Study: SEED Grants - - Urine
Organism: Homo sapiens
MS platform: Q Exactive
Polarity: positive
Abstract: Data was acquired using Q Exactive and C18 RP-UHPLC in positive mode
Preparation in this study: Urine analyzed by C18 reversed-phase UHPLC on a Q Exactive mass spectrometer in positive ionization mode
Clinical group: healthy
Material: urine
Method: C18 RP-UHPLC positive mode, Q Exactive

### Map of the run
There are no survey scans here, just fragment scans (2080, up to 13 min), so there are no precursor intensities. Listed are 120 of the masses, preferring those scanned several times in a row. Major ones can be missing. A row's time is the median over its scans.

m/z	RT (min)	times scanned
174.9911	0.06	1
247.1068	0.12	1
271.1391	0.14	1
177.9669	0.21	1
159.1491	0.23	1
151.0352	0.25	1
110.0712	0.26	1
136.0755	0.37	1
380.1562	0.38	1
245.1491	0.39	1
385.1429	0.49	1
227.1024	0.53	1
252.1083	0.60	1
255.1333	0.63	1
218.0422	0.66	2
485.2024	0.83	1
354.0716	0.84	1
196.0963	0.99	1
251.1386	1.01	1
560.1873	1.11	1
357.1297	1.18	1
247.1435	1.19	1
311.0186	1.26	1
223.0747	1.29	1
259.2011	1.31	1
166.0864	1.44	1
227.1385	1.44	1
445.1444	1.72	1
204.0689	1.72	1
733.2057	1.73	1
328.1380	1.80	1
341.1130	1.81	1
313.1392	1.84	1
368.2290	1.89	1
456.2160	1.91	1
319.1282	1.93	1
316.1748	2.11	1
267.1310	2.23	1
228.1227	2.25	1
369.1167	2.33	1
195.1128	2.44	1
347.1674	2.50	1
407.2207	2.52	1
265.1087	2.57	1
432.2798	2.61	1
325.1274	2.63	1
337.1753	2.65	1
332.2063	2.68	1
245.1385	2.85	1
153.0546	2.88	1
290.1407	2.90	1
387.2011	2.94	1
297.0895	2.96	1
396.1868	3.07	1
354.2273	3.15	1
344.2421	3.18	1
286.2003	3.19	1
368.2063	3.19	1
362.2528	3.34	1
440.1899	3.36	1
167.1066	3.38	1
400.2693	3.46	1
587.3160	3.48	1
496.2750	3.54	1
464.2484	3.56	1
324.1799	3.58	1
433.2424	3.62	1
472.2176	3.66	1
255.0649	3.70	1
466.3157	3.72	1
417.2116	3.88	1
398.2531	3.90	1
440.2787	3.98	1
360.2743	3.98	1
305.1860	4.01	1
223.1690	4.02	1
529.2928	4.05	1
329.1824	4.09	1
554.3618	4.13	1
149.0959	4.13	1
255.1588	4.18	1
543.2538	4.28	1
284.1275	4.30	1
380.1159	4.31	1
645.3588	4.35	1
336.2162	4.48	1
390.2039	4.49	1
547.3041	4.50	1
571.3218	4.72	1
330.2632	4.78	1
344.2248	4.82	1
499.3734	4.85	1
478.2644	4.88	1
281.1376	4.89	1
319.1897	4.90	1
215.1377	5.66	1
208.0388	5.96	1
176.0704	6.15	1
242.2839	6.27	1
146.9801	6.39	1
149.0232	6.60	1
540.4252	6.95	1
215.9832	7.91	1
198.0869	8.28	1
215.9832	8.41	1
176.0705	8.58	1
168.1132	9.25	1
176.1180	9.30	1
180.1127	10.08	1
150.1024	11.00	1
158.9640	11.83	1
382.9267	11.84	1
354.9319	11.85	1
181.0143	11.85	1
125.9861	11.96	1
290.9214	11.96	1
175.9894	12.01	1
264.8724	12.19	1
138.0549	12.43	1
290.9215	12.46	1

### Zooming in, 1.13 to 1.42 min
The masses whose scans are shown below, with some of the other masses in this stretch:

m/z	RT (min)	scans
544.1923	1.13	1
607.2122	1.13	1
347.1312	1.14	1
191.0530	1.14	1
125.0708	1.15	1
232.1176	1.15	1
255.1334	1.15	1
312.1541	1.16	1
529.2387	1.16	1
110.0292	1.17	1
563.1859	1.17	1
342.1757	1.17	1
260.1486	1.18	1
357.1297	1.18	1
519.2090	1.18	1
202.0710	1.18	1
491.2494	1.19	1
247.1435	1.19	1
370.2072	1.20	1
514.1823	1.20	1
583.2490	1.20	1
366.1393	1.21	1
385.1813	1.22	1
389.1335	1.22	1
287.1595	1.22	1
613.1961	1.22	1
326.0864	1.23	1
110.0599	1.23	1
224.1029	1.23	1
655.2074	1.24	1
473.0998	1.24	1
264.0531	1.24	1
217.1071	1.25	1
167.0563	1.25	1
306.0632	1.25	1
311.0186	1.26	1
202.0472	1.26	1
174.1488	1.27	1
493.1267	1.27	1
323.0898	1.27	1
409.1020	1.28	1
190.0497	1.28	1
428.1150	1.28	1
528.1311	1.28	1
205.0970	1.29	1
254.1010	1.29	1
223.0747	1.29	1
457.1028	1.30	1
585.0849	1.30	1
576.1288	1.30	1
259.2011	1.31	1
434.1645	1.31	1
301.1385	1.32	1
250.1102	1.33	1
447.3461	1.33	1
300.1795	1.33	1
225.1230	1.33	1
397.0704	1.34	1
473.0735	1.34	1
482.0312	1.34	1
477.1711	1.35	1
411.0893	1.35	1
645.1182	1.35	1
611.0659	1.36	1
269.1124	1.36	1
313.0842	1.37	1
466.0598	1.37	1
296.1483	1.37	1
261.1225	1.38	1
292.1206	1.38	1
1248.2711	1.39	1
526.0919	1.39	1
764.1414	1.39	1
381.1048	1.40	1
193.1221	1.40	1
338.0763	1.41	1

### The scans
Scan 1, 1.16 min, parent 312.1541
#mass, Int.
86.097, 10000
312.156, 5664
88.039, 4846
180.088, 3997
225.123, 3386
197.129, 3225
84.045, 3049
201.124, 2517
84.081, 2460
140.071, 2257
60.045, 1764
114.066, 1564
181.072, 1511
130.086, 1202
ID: By mass alone: 140.071 C7H10NO2+, 130.086 C6H12NO2+, 114.066 C4H8N3O+, 88.039 C3H6NO2+, 86.097 C5H12N+, 84.081 C5H10N+, 84.045 C4H6NO+, 60.045 C2H6NO+. Formula: undetermined. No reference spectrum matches.

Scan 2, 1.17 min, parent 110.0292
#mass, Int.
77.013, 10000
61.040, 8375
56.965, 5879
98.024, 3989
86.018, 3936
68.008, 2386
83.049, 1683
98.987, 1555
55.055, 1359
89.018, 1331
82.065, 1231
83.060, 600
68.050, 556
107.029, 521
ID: Formula: undetermined. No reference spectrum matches.

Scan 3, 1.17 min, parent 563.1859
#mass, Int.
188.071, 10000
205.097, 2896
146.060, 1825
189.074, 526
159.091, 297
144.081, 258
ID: Ion formula probably C26H31N2O12+. Another ion of the same compound would help confirm this. Confidence 0.60.
Assigned peaks:
146.060 = C9H8NO+
188.071 = C11H10NO2+
205.097 = C11H13N2O2+

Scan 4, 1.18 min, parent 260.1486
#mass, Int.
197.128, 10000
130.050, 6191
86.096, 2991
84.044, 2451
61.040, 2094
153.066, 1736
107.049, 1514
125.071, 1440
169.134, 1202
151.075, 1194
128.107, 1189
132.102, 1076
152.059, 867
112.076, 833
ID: Likely formula C12H21NO5 ([M+H]+, ion C12H22NO5+). A better scan would help confirm this. Confidence 0.71.
Assigned peaks:
84.044 = C4H6NO+
86.096 = C5H12N+
107.049 = C7H7O+
112.076 = C6H10NO+
128.107 = C7H14NO+
130.050 = C5H8NO3+
132.102 = C6H14NO2+
151.075 = C9H11O2+

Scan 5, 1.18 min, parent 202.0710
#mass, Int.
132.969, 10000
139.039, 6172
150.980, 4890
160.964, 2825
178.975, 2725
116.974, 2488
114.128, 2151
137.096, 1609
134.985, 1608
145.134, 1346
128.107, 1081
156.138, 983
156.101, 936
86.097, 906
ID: Ion formula probably C8H12NO5+. Another ion of the same compound would help confirm this. Much of the strong signal is not assigned to this ion.

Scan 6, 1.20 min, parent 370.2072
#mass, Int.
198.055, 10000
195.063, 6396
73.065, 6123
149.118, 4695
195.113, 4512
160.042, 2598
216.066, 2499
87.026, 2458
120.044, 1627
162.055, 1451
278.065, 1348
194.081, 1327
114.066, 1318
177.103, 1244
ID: By mass alone: 149.118 C7H17O3+, 114.066 C4H8N3O+, 73.065 C4H9O+. Formula: undetermined. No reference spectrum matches.

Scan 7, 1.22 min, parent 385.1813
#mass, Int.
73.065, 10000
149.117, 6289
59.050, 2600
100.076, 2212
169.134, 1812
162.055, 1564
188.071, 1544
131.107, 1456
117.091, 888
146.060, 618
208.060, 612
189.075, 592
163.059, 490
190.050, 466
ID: By mass alone: 169.134 C9H17N2O+, 149.117 C7H17O3+, 131.107 C7H15O2+, 117.091 C6H13O2+, 100.076 C5H10NO+, 73.065 C4H9O+, 59.050 C3H7O+. Tentative formulas, best first: C14H29N2O10+, score 0.39. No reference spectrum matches.

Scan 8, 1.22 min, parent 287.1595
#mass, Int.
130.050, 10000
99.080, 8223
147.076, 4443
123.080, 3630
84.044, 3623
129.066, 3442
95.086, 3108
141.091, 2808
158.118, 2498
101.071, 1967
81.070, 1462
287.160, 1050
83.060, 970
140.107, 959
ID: Likely formula C13H22N2O5 ([M+H]+, ion C13H23N2O5+). Confidence 0.82. Likely class: Carboxylic acids and derivatives.
Assigned peaks:
81.070 = C6H9+
83.060 = C4H7N2+
84.044 = C4H6NO+
95.086 = C7H11+
99.080 = C6H11O+
101.071 = C4H9N2O+
123.080 = C8H11O+
129.066 = C5H9N2O2+
130.050 = C5H8NO3+
140.107 = C8H14NO+
141.091 = C8H13O2+
147.076 = C5H11N2O3+
158.118 = C8H16NO2+
287.160 = precursor

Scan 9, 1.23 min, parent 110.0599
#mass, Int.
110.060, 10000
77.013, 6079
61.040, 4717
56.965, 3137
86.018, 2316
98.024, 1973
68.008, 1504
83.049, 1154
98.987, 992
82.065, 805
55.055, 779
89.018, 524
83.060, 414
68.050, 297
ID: Ion formula probably C6H8NO+. Much of the strong signal is not assigned to this ion.

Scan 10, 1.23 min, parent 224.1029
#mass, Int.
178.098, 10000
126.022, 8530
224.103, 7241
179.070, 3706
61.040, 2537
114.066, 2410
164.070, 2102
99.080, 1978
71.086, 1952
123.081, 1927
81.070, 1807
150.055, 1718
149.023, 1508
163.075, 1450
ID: Ion formula probably C10H14N3O3+. Confidence 0.55.
Assigned peaks:
71.086 = C5H11+
81.070 = C6H9+
99.080 = C6H11O+
114.066 = C4H8N3O+
123.081 = C8H11O+
149.023 = C8H5O3+
150.055 = C8H8NO2+
164.070 = C9H10NO2+
178.098 = C9H12N3O+
224.103 = precursor

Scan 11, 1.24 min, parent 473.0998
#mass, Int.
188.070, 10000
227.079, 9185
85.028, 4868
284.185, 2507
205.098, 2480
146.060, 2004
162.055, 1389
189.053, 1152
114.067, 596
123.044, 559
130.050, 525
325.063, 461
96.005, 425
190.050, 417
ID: By mass alone: 130.050 C5H8NO3+, 123.044 C7H7O2+, 85.028 C4H5O2+. Tentative formulas, best first: C16H22N2NaO13+, score 0.18. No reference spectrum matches.

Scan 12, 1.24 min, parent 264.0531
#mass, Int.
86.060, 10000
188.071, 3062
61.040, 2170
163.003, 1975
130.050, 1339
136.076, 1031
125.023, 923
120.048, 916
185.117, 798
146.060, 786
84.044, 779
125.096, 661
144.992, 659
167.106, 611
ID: By mass alone: 136.076 C8H10NO+, 130.050 C5H8NO3+, 125.096 C8H13O+, 125.023 C6H5O3+, 86.060 C4H8NO+, 84.044 C4H6NO+. Tentative formulas, best first: C12H11ClN3O2+, score 0.44. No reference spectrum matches.

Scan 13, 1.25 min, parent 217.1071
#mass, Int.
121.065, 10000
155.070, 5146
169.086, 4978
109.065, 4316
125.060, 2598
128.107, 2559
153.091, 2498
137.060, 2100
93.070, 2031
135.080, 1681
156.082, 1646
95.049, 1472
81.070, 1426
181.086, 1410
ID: Likely formula C10H16O5 ([M+H]+, ion C10H17O5+). Confidence 0.82.
Assigned peaks:
81.070 = C6H9+
93.070 = C7H9+
95.049 = C6H7O+
109.065 = C7H9O+
121.065 = C8H9O+
125.060 = C7H9O2+
135.080 = C9H11O+
137.060 = C8H9O2+
153.091 = C9H13O2+
155.070 = C8H11O3+
169.086 = C9H13O3+
181.086 = C10H13O3+

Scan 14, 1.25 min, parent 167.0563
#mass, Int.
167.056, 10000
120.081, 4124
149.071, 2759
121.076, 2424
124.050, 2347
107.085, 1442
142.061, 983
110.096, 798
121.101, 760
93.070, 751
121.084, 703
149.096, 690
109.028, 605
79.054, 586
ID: Likely formula C6H6N4O2 ([M+H]+, ion C6H7N4O2+).

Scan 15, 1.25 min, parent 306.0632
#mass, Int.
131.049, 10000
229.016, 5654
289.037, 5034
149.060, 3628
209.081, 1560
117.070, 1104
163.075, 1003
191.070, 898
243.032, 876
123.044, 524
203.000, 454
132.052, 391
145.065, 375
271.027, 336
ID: Ion formula probably C11H16NO7S+. Confidence 0.70.
Candidates for C11H12O7S [M+NH4]+, with the chance of each:
O=C1CCC(Cc2ccc(O)c(OS(=O)(=O)O)c2)O1 0.16
O=C1CCC(Cc2ccc(OS(=O)(=O)O)c(O)c2)O1 0.04
not listed 0.80
Assigned peaks:
117.070 = C9H9+
123.044 = C7H7O2+
131.049 = C9H7O+
149.060 = C9H9O2+
163.075 = C10H11O2+
203.000 = C7H7O5S+
209.081 = C11H13O4+
229.016 = C9H9O5S+
243.032 = C10H11O5S+
289.037 = C11H13O7S+

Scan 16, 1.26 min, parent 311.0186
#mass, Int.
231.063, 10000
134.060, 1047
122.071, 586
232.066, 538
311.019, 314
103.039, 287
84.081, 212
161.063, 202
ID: Neutral losses: SO3 to 231.063. Formula: undetermined. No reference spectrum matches.

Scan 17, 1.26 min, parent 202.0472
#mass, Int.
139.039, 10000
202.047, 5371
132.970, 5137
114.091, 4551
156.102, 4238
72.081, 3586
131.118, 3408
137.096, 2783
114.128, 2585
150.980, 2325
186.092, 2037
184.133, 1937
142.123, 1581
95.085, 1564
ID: Ion formula probably C9H9NNaO3+. Another ion of the same compound would help confirm this. Much of the strong signal is not assigned to this ion.

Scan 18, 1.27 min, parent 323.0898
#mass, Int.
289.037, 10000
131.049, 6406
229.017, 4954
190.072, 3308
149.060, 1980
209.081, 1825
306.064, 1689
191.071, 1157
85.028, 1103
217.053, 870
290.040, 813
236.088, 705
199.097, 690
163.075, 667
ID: Neutral losses: NH3 to 306.064. By mass alone: 85.028 C4H5O2+. Tentative formulas, best first: C11H19N2O7S+, score 0.29; C14H16ClN4O3+, score 0.13. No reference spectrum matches.

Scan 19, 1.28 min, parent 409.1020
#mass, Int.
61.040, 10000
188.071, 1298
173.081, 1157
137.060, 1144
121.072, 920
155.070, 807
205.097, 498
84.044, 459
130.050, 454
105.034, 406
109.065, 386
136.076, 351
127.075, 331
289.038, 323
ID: By mass alone: 155.070 C8H11O3+. Tentative formulas, best first: C13H21N4O9S+, score 0.50; C21H17N2O7+, score 0.42. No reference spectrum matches.

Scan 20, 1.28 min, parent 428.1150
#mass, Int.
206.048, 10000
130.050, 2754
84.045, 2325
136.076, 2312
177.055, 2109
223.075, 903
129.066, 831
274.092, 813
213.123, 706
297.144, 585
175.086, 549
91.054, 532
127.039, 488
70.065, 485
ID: By mass alone: 136.076 C8H10NO+, 130.050 C5H8NO3+, 129.066 C5H9N2O2+, 91.054 C7H7+, 84.045 C4H6NO+. Tentative formulas, best first: C14H26N3O8S2+, score 0.33. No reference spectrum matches.

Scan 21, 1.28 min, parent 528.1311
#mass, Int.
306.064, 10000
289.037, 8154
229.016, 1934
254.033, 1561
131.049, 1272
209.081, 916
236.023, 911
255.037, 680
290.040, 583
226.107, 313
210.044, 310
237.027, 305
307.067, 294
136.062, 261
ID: Tentative formulas, best first: C26H26NO9S+, score 0.56. If C26H26NO9S+: assigned product ions: 306.064 C11H16NO7S+, 289.037 C11H13O7S+, 254.033 C7H12NO7S+, 236.023 C7H10NO6S+, 229.016 C9H9O5S+, 209.081 C11H13O4+, 131.049 C9H7O+. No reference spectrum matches.

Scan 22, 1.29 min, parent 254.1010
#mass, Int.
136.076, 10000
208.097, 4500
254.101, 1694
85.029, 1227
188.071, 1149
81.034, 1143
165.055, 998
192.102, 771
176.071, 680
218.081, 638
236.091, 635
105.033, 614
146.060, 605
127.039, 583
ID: [M+H]+ of C12H15NO5, probably N-Lactoyl-tyrosine (N-Lac-Tyr), CC(O)C(=O)NC(Cc1ccc(O)cc1)C(=O)O. Confidence 0.82. Likely class: Carboxylic acids and derivatives.
Candidates for C12H15NO5 [M+H]+, with the chance of each:
N-Lactoyl-tyrosine (N-Lac-Tyr), CC(O)C(=O)NC(Cc1ccc(O)cc1)C(=O)O 0.82
not listed 0.18
Assigned peaks:
81.034 = C5H5O+
85.029 = C4H5O2+
105.033 = C7H5O+
127.039 = C6H7O3+
136.076 = C8H10NO+ tyrosine immonium
146.060 = C9H8NO+
165.055 = C9H9O3+ (piece *C(Cc1ccc(O)cc1)C(=O)O)
176.071 = C10H10NO2+
188.071 = C11H10NO2+
192.102 = C11H14NO2+
208.097 = C11H14NO3+
218.081 = C12H12NO3+
236.091 = C12H14NO4+
254.101 = precursor

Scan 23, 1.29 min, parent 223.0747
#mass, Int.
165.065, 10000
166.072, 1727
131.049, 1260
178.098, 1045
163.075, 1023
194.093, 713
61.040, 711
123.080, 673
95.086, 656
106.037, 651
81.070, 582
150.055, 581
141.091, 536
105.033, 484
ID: By mass alone: 141.091 C8H13O2+, 95.086 C7H11+, 81.070 C6H9+. Formula: undetermined. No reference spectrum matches.

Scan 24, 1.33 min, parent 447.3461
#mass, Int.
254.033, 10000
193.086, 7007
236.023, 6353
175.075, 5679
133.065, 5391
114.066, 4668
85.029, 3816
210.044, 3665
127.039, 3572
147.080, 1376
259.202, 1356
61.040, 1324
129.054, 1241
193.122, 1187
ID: Ion formula probably C28H47O4+. Confidence 0.57.
Assigned peaks:
85.029 = C4H5O2+
127.039 = C6H7O3+
129.054 = C6H9O3+
133.065 = C9H9O+
147.080 = C10H11O+
175.075 = C11H11O2+
193.086 = C11H13O3+
193.122 = C12H17O2+

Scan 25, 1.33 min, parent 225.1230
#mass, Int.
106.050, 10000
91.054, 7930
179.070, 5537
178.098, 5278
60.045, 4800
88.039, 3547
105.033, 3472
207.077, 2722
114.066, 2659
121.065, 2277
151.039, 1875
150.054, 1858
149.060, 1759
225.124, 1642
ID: Likely formula C11H16N2O3 ([M+H]+, ion C11H17N2O3+). Confidence 0.76.
Assigned peaks:
60.045 = C2H6NO+
88.039 = C3H6NO2+
91.054 = C7H7+
105.033 = C7H5O+
106.050 = C3H8NO3+
121.065 = C8H9O+
149.060 = C9H9O2+
150.054 = C8H8NO2+
151.039 = C8H7O3+
179.070 = C10H11O3+
225.124 = precursor

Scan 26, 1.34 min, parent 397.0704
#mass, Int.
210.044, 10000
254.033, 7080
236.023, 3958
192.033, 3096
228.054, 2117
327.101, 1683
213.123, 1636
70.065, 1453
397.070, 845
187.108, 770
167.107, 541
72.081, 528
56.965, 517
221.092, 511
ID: By mass alone: 167.107 C10H15O2+, 72.081 C4H10N+, 70.065 C4H8N+. Tentative formulas, best first: C16H17N2O8S+, score 0.21. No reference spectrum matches.

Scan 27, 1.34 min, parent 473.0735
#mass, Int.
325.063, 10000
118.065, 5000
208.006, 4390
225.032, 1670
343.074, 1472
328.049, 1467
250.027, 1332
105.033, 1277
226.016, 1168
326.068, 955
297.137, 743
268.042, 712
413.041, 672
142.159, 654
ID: By mass alone: 142.159 C9H20N+, 118.065 C8H8N+. Formula: undetermined. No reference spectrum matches.

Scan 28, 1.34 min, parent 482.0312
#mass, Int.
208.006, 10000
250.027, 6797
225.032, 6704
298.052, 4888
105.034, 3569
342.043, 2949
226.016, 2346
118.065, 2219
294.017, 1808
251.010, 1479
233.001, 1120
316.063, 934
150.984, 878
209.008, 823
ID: Tentative formulas, best first: C18H16N3O9S2+, score 0.53. If right, neutral C18H15N3O9S2, [M+H]+. If C18H16N3O9S2+: fragments: 342.043 C17H12NO5S+, 316.063 C16H14NO4S+, 294.017 C11H8N3O5S+, 250.027 C10H8N3O3S+, 226.016 C9H8NO4S+, 225.032 C9H9N2O3S+, 208.006 C9H6NO3S+, 118.065 C8H8N+, 105.034 C7H5O+. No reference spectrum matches.

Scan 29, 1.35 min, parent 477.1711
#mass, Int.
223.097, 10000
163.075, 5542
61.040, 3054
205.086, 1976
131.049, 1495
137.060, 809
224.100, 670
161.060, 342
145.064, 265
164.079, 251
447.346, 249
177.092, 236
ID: Tentative formulas, best first: C19H29N2O12+, score 0.82. If right, neutral C19H28N2O12, [M+H]+. If C19H29N2O12+: assigned ions: 223.097 C12H15O4+, 205.086 C12H13O3+, 163.075 C10H11O2+, 137.060 C8H9O2+, 131.049 C9H7O+. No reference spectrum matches.

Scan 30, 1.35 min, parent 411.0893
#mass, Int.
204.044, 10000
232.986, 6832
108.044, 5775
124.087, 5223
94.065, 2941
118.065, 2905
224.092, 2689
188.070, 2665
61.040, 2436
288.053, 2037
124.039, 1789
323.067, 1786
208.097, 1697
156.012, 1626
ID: By mass alone: 124.087 C6H10N3+, 124.039 C6H6NO2+, 118.065 C8H8N+, 108.044 C6H6NO+, 94.065 C6H8N+. Formula: undetermined. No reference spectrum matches.

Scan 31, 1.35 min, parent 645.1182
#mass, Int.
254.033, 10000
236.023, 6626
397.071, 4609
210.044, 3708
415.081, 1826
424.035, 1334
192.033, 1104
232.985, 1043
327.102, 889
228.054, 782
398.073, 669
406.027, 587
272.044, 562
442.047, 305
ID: Tentative formulas, best first: C20H31N4O16P2+, score 0.20. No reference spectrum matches.

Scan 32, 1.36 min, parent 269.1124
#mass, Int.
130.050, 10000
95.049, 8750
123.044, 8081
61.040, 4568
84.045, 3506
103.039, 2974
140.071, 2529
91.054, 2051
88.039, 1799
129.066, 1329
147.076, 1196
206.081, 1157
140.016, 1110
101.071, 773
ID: Likely formula C12H16N2O5 ([M+H]+, ion C12H17N2O5+). Confidence 0.77. Likely class: Carboxylic acids and derivatives.
Assigned peaks:
84.045 = C4H6NO+
88.039 = C3H6NO2+
91.054 = C7H7+
95.049 = C6H7O+
101.071 = C4H9N2O+
103.039 = C4H7O3+
123.044 = C7H7O2+
129.066 = C5H9N2O2+
130.050 = C5H8NO3+
140.071 = C7H10NO2+
147.076 = C5H11N2O3+
206.081 = C11H12NO3+

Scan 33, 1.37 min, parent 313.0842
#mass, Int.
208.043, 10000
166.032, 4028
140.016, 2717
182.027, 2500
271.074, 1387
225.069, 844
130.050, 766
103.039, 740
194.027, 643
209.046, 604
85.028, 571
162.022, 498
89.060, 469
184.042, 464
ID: [M+H]+ of C13H16N2O5S, probably Acetaminophen mercapturate, CC(=O)Nc1ccc(O)c(SCC(NC(C)=O)C(=O)O)c1. Confidence 0.74. Likely class: Carboxylic acids and derivatives.
Candidates for C13H16N2O5S [M+H]+, with the chance of each:
Acetaminophen mercapturate, CC(=O)Nc1ccc(O)c(SCC(NC(C)=O)C(=O)O)c1 0.74
not listed 0.26
Assigned peaks:
85.028 = C4H5O2+
89.060 = C4H9O2+
103.039 = C4H7O3+
130.050 = C5H8NO3+ (piece *CC(NC(C)=O)C(=O)O)
140.016 = C6H6NOS+
162.022 = C5H8NO3S+ (piece *SCC(NC(C)=O)C(=O)O)
166.032 = C8H8NOS+
182.027 = C8H8NO2S+ (piece *Sc1cc(NC(C)=O)ccc1O)
184.042 = C8H10NO2S+ (piece *Sc1cc(NC(C)=O)ccc1O)
194.027 = C9H8NO2S+
208.043 = C10H10NO2S+
225.069 = C10H13N2O2S+
271.074 = C11H15N2O4S+

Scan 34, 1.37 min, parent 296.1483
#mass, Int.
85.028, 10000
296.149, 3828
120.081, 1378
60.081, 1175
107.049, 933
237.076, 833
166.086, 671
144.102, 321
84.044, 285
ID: Likely formula C15H21NO5 ([M+H]+, ion C15H22NO5+). Confidence 0.76.
Candidates for C15H21NO5 [M+H]+, with the chance of each:
4-hydroxyphenylacetoylcarnitine, C[N+](C)(C)CC(CC(=O)[O-])OC(=O)Cc1ccc(O)cc1 0.25
C[N+](C)(C)CC(CC(=O)[O-])OC(=O)Cc1cccc(O)c1 (in silico) 0.03
not listed 0.72
Assigned peaks:
60.081 = C3H10N+
85.028 = C4H5O2+
107.049 = C7H7O+
120.081 = C8H10N+
166.086 = C9H12NO2+
237.076 = C12H13O5+
296.149 = precursor

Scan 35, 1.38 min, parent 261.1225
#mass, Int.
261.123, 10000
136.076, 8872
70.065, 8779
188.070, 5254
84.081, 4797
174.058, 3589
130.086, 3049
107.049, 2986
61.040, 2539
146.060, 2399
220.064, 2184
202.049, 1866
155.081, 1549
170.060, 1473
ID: [M+H]+ of C14H16N2O3: cyclo(tyrosyl-prolyl), O=C1NC(Cc2ccc(O)cc2)C(=O)N2CCCC12, or an isomer much like it. Confidence 1.00. Likely class: Carboxylic acids and derivatives.
Assigned peaks:
70.065 = C4H8N+
84.081 = C5H10N+
107.049 = C7H7O+
130.086 = C6H12NO2+
136.076 = C8H10NO+
146.060 = C9H8NO+
155.081 = C7H11N2O2+
170.060 = C11H8NO+
188.070 = C11H10NO2+
202.049 = C11H8NO3+
261.123 = precursor

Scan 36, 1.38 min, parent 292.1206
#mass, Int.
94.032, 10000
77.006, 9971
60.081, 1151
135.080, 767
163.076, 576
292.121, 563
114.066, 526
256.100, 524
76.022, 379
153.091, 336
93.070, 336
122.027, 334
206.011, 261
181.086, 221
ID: Tentative formulas, best first: C12H22NO5S+, score 0.79. If right, neutral C12H21NO5S, [M+H]+. If C12H22NO5S+: assigned product ions: 256.100 C12H18NO3S+, 163.076 C10H11O2+, 135.080 C9H11O+, 94.032 C2H8NOS+, 77.006 C2H5OS+, 60.081 C3H10N+. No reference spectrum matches.

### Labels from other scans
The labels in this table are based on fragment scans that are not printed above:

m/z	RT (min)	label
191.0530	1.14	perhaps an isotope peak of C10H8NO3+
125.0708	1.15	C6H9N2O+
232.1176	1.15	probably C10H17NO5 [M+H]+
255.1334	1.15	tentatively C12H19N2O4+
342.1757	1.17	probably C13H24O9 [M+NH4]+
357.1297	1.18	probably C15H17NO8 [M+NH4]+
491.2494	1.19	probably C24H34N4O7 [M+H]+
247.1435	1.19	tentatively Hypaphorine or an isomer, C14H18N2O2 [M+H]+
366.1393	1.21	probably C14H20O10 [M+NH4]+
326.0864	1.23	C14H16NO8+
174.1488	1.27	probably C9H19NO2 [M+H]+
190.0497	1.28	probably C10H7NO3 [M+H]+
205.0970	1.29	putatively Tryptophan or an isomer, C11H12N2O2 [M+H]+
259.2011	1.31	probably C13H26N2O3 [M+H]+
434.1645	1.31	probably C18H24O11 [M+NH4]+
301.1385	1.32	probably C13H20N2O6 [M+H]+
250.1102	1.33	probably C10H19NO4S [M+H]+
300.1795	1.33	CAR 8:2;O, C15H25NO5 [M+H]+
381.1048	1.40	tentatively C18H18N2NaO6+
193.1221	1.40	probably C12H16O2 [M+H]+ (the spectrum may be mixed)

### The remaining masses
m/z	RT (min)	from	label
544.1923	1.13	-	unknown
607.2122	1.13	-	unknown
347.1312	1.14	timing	probably [M+Na]+ of the molecule that gives 342.1757 (C13H24O9)
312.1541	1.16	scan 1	unknown
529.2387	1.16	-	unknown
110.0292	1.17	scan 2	unknown
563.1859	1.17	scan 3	tentatively C26H31N2O12+
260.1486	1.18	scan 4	probably C12H21NO5 [M+H]+
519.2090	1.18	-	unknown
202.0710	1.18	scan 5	tentatively C8H12NO5+ (the spectrum may be mixed)
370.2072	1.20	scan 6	unknown
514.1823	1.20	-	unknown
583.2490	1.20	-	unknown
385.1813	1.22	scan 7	unknown
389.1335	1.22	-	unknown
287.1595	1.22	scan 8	probably C13H22N2O5 [M+H]+
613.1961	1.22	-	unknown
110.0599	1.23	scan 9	tentatively C6H8NO+ (the spectrum may be mixed)
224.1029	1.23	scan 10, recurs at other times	tentatively C10H14N3O3+ (perhaps background, or a peak's tail)
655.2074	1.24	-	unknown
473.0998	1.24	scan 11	unknown
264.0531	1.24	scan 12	unknown
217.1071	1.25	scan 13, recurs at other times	probably C10H16O5 [M+H]+ (perhaps background, or a peak's tail)
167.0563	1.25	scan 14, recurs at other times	probably C6H6N4O2 [M+H]+ (perhaps background, or a peak's tail)
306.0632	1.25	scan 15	tentatively C11H16NO7S+
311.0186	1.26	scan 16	unknown
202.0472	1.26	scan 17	tentatively C9H9NNaO3+ (the spectrum may be mixed)
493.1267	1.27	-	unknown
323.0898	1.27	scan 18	unknown
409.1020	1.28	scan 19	unknown
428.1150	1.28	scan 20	unknown
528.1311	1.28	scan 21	unknown
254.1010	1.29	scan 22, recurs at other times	likely N-Lactoyl-tyrosine (N-Lac-Tyr), C12H15NO5 [M+H]+ (perhaps background, or a peak's tail)
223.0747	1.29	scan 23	unknown
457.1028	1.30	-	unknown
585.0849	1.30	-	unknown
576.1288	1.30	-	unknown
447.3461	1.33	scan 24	tentatively C28H47O4+
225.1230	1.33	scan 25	probably C11H16N2O3 [M+H]+
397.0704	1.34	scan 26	unknown
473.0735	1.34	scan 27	unknown
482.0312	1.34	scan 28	unknown
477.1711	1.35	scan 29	unknown
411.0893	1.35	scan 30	unknown
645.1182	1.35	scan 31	unknown
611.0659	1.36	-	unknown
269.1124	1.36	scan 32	probably C12H16N2O5 [M+H]+
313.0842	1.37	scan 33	likely Acetaminophen mercapturate, C13H16N2O5S [M+H]+
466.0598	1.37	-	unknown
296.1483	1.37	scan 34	probably C15H21NO5 [M+H]+
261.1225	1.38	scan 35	cyclo(tyrosyl-prolyl) or an isomer, C14H16N2O3 [M+H]+
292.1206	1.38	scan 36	unknown
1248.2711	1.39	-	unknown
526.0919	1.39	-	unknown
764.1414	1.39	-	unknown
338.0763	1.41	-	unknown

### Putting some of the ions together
- At 1.17 min, 2 masses probably come from one molecule, C13H24O9: 342.1757 [M+NH4]+ and 347.1312 [M+Na]+.